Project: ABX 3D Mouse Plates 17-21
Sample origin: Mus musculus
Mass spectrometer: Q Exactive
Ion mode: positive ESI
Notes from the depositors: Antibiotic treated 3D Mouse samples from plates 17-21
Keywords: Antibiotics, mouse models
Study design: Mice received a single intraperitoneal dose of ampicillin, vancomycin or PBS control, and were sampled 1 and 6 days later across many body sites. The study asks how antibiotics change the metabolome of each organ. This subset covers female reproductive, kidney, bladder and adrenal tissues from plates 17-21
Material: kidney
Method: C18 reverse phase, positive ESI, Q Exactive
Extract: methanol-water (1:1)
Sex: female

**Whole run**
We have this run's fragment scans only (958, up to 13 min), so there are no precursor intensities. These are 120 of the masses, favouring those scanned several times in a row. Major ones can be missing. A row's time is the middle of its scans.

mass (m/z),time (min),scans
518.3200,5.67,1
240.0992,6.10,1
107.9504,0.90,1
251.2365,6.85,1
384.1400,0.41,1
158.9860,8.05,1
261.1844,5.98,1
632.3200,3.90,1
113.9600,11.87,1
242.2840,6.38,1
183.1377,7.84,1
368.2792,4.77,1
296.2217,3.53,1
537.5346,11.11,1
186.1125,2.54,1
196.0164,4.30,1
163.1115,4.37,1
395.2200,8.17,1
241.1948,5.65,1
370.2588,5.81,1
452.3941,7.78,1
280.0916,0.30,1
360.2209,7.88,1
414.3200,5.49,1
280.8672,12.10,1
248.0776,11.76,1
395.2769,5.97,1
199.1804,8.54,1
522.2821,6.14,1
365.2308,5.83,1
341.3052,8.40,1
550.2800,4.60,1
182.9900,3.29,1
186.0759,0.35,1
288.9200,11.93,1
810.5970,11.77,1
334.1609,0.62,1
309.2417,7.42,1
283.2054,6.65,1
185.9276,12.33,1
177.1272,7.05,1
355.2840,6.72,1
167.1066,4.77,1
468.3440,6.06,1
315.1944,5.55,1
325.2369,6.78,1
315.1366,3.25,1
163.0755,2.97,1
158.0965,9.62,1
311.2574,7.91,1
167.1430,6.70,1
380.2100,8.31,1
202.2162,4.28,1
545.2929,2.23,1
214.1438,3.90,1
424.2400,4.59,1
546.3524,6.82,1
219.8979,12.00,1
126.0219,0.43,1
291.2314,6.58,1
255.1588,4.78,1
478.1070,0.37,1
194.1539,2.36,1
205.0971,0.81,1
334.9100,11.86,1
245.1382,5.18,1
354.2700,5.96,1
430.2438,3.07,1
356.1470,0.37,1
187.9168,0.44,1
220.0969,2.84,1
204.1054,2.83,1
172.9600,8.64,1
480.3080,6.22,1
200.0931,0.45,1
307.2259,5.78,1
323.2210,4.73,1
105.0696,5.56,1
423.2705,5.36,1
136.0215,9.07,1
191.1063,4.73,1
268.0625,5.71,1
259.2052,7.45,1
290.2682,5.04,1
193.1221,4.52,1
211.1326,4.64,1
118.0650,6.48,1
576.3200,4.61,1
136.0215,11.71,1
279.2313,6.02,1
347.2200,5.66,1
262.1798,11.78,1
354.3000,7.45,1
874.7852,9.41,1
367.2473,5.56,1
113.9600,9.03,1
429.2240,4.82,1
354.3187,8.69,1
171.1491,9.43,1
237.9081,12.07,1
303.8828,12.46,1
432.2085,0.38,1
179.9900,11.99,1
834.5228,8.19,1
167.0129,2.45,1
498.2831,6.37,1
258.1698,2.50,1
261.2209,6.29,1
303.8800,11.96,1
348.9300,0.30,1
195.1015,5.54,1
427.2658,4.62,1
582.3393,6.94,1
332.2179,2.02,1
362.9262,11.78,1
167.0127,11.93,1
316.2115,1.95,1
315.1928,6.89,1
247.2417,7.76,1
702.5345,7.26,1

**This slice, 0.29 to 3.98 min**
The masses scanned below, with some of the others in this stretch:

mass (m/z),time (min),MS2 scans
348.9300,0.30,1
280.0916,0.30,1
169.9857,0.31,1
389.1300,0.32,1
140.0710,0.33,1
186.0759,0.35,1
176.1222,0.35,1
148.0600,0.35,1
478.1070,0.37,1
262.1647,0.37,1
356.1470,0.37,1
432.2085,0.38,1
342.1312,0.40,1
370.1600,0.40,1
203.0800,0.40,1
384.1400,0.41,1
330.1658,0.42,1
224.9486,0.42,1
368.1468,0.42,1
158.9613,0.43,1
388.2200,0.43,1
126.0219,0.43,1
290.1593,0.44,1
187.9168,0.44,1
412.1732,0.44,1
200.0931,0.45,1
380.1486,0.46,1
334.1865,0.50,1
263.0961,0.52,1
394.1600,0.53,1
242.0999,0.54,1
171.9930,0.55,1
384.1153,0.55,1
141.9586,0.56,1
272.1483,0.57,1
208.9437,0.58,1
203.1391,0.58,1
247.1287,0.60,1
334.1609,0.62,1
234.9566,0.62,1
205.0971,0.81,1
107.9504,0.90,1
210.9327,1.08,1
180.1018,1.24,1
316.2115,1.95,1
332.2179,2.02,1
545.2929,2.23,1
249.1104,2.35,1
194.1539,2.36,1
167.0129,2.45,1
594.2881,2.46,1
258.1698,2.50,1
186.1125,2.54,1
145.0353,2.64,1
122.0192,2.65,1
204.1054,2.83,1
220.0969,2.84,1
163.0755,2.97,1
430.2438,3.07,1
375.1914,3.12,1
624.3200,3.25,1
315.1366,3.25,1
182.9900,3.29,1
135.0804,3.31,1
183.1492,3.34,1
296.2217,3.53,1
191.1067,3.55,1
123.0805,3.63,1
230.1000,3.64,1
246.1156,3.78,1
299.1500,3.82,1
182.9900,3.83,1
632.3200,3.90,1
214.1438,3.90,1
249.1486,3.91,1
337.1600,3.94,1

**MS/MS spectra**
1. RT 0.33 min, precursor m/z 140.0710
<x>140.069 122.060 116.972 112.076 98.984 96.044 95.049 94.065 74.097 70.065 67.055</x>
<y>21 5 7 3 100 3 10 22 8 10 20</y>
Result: Ion C7H10NO2+, likely [M+H]+ of C7H9NO2; structure open.

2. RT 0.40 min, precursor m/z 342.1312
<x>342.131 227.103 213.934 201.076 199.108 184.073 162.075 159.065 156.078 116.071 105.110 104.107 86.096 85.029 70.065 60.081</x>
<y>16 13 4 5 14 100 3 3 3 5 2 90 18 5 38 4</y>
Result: Ion C12H25NO8P+, likely [M+H]+ of C12H24NO8P; structure open. (p = 0.82).
Peaks:
- m/z 70.065 C4H8N+
- m/z 85.029 C4H5O2+
- m/z 86.096 C5H12N+
- m/z 104.107 C5H14NO+
- m/z 116.071 C5H10NO2+
- m/z 184.073 C5H15NO4P+
- m/z 201.076 C9H13O5+
- m/z 227.103 C8H20O5P+
- m/z 342.131 C12H25NO8P+ (precursor)
Ranked candidates:
- CC(=O)OCC(COP(=O)([O-])OCC[N+](C)(C)C)OC(C)=O as [M+H]+, p=48%
- CC(=O)OC(C)C(=O)OCCOP(=O)(O)OCC[N+](C)(C)C as [M+H]+, p=6%
- none of these, p=46%

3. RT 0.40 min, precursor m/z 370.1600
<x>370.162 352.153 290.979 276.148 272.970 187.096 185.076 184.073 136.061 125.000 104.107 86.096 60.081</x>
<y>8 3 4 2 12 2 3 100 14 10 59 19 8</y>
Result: A weak lead: LPC 6:1;O, C14H28NO8P, [M+H]+. (p = 0.85).
Peaks:
- m/z 60.081 C3H10N+
- m/z 86.096 C5H12N+
- m/z 104.107 C5H14NO+
- m/z 125.000 C2H6O4P+
- m/z 184.073 C5H15NO4P+
- m/z 370.162 C14H29NO8P+ (precursor)

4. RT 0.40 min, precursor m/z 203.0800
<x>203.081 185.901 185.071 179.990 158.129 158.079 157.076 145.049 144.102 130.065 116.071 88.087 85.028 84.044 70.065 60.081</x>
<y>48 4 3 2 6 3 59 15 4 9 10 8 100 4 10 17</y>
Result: Ion C11H11N2O2+, likely [M+H]+ of C11H10N2O2; structure open. (p = 0.90).
Peaks:
- m/z 85.028 C4H5O2+
- m/z 130.065 C9H8N+ (loss of C2H3NO2)
- m/z 157.076 C10H9N2+ (loss of CH2O2)
- m/z 203.081 C11H11N2O2+ (precursor)

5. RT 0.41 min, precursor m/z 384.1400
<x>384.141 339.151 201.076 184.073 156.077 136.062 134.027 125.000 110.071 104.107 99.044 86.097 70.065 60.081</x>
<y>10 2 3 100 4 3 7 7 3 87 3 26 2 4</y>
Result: A weak lead: LPC 6:2;O2, C14H26NO9P, [M+H]+. (p = 0.69).
Peaks:
- m/z 60.081 C3H10N+
- m/z 86.097 C5H12N+
- m/z 104.107 C5H14NO+
- m/z 125.000 C2H6O4P+
- m/z 184.073 C5H15NO4P+
- m/z 384.141 C14H27NO9P+ (precursor)

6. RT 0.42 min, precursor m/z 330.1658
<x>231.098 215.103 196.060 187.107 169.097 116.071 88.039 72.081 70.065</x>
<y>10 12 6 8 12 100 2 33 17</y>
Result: [M+H]+ of C14H23N3O6; probably Val-Asp-Pro, CC(C)C(N)C(=O)NC(CC(=O)O)C(=O)N1CCCC1C(=O)O or a near isomer. (p = 0.78). Class: Carboxylic acids and derivatives.
Peaks:
- m/z 70.065 C4H8N+
- m/z 72.081 C4H10N+
- m/z 116.071 C5H10NO2+
- m/z 169.097 C8H13N2O2+
- m/z 187.107 C8H15N2O3+
- m/z 196.060 C9H10NO4+
- m/z 215.103 C9H15N2O4+
- m/z 231.098 C9H15N2O5+ (loss of C5H9NO)

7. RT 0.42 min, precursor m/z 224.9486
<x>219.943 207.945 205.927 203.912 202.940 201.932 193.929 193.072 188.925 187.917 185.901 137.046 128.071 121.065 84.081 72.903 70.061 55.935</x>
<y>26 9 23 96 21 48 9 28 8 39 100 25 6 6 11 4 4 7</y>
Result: Likely inorganic or metal-containing ion. (p = 0.80)

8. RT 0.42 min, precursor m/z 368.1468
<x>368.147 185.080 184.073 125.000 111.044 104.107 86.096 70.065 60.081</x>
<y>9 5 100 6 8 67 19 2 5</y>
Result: Best ion formula, uncertain: C14H27NO8P+. Another ion of the same compound would help confirm this. (p = 0.55).
Peaks:
- m/z 60.081 C3H10N+
- m/z 86.096 C5H12N+
- m/z 104.107 C5H14NO+
- m/z 111.044 C6H7O2+
- m/z 125.000 C2H6O4P+
- m/z 184.073 C5H15NO4P+
- m/z 368.147 C14H27NO8P+ (precursor)

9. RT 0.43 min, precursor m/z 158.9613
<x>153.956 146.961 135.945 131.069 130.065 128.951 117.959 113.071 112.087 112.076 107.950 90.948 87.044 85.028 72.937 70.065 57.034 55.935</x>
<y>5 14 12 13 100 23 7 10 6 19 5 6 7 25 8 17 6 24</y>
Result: Likely salt cluster ion. A better scan would help confirm this. (p = 0.95)

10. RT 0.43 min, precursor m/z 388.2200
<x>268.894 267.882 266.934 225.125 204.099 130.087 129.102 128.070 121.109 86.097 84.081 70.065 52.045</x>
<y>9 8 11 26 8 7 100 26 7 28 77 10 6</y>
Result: Fragments with one fitting formula: 130.087 C6H12NO2+, 129.102 C6H13N2O+, 128.070 C6H10NO2+, 86.097 C5H12N+, 84.081 C5H10N+, 70.065 C4H8N+. Possible markers: 86.097 (leucine or isoleucine immonium), 84.081 (lysine or pipecolate immonium). Formula: undetermined. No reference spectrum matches.

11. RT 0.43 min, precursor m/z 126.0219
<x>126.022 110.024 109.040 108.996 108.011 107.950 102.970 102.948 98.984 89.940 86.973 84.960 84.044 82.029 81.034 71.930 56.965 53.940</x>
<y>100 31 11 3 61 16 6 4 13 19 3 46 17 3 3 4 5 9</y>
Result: C2H7NO3S, seen as [M+H]+; assigned to Taurine, NCCS(=O)(=O)O.

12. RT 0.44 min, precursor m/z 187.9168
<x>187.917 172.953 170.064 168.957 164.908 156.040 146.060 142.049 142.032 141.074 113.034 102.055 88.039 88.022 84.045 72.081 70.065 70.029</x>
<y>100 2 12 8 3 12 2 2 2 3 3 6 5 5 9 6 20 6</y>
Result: Formula: undetermined. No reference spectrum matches.

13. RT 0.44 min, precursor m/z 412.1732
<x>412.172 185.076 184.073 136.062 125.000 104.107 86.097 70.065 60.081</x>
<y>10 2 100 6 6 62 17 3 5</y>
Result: A weak lead: LPC 8:2;O2, C16H30NO9P, [M+H]+. (p = 0.62).
Peaks:
- m/z 60.081 C3H10N+
- m/z 86.097 C5H12N+
- m/z 104.107 C5H14NO+
- m/z 125.000 C2H6O4P+
- m/z 184.073 C5H15NO4P+
- m/z 412.172 C16H31NO9P+ (precursor)

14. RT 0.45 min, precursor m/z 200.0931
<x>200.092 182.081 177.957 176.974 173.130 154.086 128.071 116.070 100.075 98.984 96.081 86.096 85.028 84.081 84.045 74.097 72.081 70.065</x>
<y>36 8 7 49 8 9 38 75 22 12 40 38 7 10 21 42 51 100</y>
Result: Ion C9H14NO4+, likely [M+H]+ of C9H13NO4; structure open. (p = 0.78).
Peaks:
- m/z 70.065 C4H8N+
- m/z 72.081 C4H10N+
- m/z 84.045 C4H6NO+
- m/z 84.081 C5H10N+
- m/z 85.028 C4H5O2+
- m/z 86.096 C5H12N+
- m/z 96.081 C6H10N+
- m/z 100.075 C5H10NO+
- m/z 116.070 C5H10NO2+ (loss of C4H4O2)
- m/z 128.071 C6H10NO2+ (loss of C3H4O2)
- m/z 154.086 C8H12NO2+ (loss of CH2O2)
- m/z 182.081 C9H12NO3+ (loss of H2O)
- m/z 200.092 C9H14NO4+ (precursor)

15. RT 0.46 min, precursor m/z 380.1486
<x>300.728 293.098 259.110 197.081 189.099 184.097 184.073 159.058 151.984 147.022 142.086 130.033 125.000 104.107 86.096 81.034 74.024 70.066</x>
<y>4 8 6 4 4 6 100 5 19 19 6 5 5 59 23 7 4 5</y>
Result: Fragments with one fitting formula: 142.086 C7H12NO2+, 104.107 C5H14NO+, 86.096 C5H12N+, 81.034 C5H5O+, 70.066 C4H8N+. Possible markers: 104.107 (choline). Formula: undetermined. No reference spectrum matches.

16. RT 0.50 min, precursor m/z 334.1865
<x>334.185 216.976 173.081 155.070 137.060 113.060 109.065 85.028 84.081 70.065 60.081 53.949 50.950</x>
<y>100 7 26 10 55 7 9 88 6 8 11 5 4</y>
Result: A weak lead: CAR 8:1;O3, C15H27NO7, [M+H]+. (p = 0.75).
Peaks:
- m/z 60.081 C3H10N+
- m/z 70.065 C4H8N+
- m/z 84.081 C5H10N+
- m/z 85.028 C4H5O2+
- m/z 109.065 C7H9O+
- m/z 113.060 C6H9O2+
- m/z 137.060 C8H9O2+
- m/z 155.070 C8H11O3+
- m/z 173.081 C8H13O4+
- m/z 334.185 C15H28NO7+ (precursor)

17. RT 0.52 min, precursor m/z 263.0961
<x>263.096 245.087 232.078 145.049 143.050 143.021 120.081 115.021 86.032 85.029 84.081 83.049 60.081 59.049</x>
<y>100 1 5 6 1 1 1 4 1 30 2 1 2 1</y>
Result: Composition C12H15N4OS+; not identified further.

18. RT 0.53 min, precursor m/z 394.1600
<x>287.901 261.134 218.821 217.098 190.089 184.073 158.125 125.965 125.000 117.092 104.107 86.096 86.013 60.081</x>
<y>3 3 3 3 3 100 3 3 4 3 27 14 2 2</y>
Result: Fragments with one fitting formula: 104.107 C5H14NO+, 86.096 C5H12N+. Possible markers: 104.107 (choline). Candidate ion formulas, none certain: C14H30NNaO8P+, score 0.23. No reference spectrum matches.

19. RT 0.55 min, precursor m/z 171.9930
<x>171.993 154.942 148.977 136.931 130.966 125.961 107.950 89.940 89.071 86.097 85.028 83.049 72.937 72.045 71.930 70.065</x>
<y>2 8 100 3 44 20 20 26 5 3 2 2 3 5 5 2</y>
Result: Likely inorganic or metal-containing ion. (p = 0.80)

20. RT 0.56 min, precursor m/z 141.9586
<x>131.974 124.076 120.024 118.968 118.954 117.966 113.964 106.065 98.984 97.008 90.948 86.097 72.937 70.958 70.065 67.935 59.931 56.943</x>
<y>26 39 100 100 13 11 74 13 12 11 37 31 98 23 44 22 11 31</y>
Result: Likely inorganic or metal-containing ion. (p = 0.80)

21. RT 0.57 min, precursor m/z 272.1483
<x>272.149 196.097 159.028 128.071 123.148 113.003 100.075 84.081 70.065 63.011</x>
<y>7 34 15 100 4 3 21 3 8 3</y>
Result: Best ion formula, uncertain: C13H22NO5+. (p = 0.63).
Peaks:
- m/z 70.065 C4H8N+
- m/z 100.075 C5H10NO+
- m/z 128.071 C6H10NO2+
- m/z 196.097 C10H14NO3+ (loss of C3H8O2)
- m/z 272.149 C13H22NO5+ (precursor)

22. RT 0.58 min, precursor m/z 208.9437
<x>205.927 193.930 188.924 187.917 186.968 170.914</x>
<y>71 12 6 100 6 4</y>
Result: Likely inorganic or metal-containing ion. (p = 0.80)

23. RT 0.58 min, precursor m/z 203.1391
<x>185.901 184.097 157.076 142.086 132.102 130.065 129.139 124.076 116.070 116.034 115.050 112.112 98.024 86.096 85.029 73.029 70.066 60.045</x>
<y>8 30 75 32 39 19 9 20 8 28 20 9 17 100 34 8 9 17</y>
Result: Composition C9H19N2O3+; not identified further. A better scan would help confirm this. (p = 0.96).
Peaks:
- m/z 60.045 C2H6NO+
- m/z 70.066 C4H8N+
- m/z 73.029 C3H5O2+
- m/z 85.029 C4H5O2+
- m/z 86.096 C5H12N+
- m/z 98.024 C4H4NO2+
- m/z 112.112 C7H14N+ (loss of C2H5NO3)
- m/z 115.050 C4H7N2O2+ (loss of C5H12O)
- m/z 116.034 C4H6NO3+ (loss of C5H13N)
- m/z 116.070 C5H10NO2+ (loss of C4H9NO)
- m/z 124.076 C7H10NO+
- m/z 129.139 C7H17N2+ (loss of C2H2O3)
- m/z 132.102 C6H14NO2+ (loss of C3H5NO)
- m/z 142.086 C7H12NO2+ (loss of C2H7NO)
Ranked candidates for C9H18N2O3 [M+H]+:
- Ala-Leu, CC(C)CC(NC(=O)C(C)N)C(=O)O, p=19%
- Ala-Ile, CCC(C)C(NC(=O)C(C)N)C(=O)O, p=3%
- none of these, p=78%

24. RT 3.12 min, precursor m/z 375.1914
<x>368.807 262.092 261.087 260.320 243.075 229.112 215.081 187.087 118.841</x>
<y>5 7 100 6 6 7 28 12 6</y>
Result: Candidate ion formulas, none certain: C20H27N2O5+, score 0.53. Top candidate: [M+H]+ of C20H26N2O5. Under C20H27N2O5+: assigned ions: 261.087 C13H13N2O4+, 243.075 C13H11N2O3+, 215.081 C12H11N2O2+, 187.087 C11H11N2O+. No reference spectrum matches.

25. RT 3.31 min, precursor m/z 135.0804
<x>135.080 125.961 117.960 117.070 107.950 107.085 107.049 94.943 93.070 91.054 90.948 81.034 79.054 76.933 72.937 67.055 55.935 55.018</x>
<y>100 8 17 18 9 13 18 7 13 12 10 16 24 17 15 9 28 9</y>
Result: Composition C9H11O+; not identified further. (p = 1.00).
Peaks:
- m/z 55.018 C3H3O+ (loss of C6H8)
- m/z 67.055 C5H7+ (loss of C4H4O)
- m/z 79.054 C6H7+ (loss of C3H4O)
- m/z 81.034 C5H5O+ (loss of C4H6)
- m/z 91.054 C7H7+ (loss of C2H4O)
- m/z 93.070 C7H9+ (loss of C2H2O)
- m/z 107.049 C7H7O+ (loss of C2H4)
- m/z 107.085 C8H11+ (loss of CO)
- m/z 117.070 C9H9+ (loss of H2O)
- m/z 135.080 C9H11O+ (precursor)

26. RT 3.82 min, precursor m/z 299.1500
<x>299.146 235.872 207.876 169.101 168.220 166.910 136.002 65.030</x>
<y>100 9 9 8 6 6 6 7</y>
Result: Best ion formula, uncertain: C15H24NO3S+. The selected precursor is its M+1 isotope peak.

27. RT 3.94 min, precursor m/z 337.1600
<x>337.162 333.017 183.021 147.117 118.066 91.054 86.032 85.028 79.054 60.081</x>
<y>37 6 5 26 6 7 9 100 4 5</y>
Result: Fragments with one fitting formula: 147.117 C11H15+, 91.054 C7H7+, 85.028 C4H5O2+. Possible markers: 85.028 (the acylcarnitine marker). Formula: undetermined. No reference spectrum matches.

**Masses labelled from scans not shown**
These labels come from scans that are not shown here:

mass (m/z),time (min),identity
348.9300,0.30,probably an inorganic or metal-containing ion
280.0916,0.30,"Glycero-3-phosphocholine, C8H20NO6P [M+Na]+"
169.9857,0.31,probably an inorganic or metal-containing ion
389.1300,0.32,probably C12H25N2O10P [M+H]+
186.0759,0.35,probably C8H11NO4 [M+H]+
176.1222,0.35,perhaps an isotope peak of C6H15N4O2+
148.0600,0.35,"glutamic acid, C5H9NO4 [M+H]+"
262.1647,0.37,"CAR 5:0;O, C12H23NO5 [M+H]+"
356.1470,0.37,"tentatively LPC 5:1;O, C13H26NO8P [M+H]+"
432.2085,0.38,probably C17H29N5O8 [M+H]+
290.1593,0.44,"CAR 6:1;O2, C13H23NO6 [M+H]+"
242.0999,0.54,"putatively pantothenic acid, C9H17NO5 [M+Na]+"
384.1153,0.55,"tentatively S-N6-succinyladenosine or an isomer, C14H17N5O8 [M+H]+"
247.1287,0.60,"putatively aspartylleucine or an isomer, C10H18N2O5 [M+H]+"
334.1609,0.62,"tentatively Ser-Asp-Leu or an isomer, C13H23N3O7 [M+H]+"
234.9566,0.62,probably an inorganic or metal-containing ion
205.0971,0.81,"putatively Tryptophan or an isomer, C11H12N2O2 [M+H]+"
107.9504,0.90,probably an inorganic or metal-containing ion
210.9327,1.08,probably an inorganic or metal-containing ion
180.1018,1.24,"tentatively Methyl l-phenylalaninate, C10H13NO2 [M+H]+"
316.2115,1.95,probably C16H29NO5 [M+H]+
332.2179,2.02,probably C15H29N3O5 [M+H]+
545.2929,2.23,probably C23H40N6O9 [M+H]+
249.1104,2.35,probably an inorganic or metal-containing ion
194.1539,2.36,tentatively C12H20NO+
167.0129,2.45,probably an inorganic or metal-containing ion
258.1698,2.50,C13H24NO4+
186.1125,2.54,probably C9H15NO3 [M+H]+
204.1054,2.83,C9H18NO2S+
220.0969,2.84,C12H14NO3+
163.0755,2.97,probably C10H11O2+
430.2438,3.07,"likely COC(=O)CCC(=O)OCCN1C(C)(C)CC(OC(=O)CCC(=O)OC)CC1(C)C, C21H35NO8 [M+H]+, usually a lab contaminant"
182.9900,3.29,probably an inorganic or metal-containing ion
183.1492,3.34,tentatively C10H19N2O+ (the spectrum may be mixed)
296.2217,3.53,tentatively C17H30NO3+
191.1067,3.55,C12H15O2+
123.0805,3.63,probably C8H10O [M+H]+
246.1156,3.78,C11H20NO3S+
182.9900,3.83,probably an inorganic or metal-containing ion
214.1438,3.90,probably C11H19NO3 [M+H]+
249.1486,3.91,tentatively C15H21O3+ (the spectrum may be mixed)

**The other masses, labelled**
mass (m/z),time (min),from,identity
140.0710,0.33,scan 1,probably C7H9NO2 [M+H]+
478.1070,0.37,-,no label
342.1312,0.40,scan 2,probably C12H24NO8P [M+H]+
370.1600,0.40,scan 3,"tentatively LPC 6:1;O, C14H28NO8P [M+H]+"
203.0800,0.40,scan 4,probably C11H10N2O2 [M+H]+
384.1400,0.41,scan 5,"tentatively LPC 6:2;O2, C14H26NO9P [M+H]+"
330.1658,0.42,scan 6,"likely Val-Asp-Pro or an isomer, C14H23N3O6 [M+H]+"
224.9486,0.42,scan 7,probably an inorganic or metal-containing ion
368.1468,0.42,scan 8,tentatively C14H27NO8P+
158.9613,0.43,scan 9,probably a salt cluster ion
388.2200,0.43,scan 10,no label
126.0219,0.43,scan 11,"likely Taurine, C2H7NO3S [M+H]+"
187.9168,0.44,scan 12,no label
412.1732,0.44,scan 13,"tentatively LPC 8:2;O2, C16H30NO9P [M+H]+"
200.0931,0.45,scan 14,probably C9H13NO4 [M+H]+
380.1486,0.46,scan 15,no label
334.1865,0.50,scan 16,"tentatively CAR 8:1;O3, C15H27NO7 [M+H]+"
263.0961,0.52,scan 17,probably C12H15N4OS+
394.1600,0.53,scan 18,no label
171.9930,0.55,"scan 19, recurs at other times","probably an inorganic or metal-containing ion (perhaps background, or a peak's tail)"
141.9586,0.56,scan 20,probably an inorganic or metal-containing ion
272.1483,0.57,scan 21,tentatively C13H22NO5+
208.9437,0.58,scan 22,probably an inorganic or metal-containing ion
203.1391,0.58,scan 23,probably C9H19N2O3+
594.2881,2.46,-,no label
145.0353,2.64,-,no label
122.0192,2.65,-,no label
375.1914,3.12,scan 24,no label
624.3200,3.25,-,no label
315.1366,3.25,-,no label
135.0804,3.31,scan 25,C9H11O+
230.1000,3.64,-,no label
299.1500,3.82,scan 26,perhaps an isotope peak of C15H24NO3S+
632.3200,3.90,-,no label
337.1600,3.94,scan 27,no label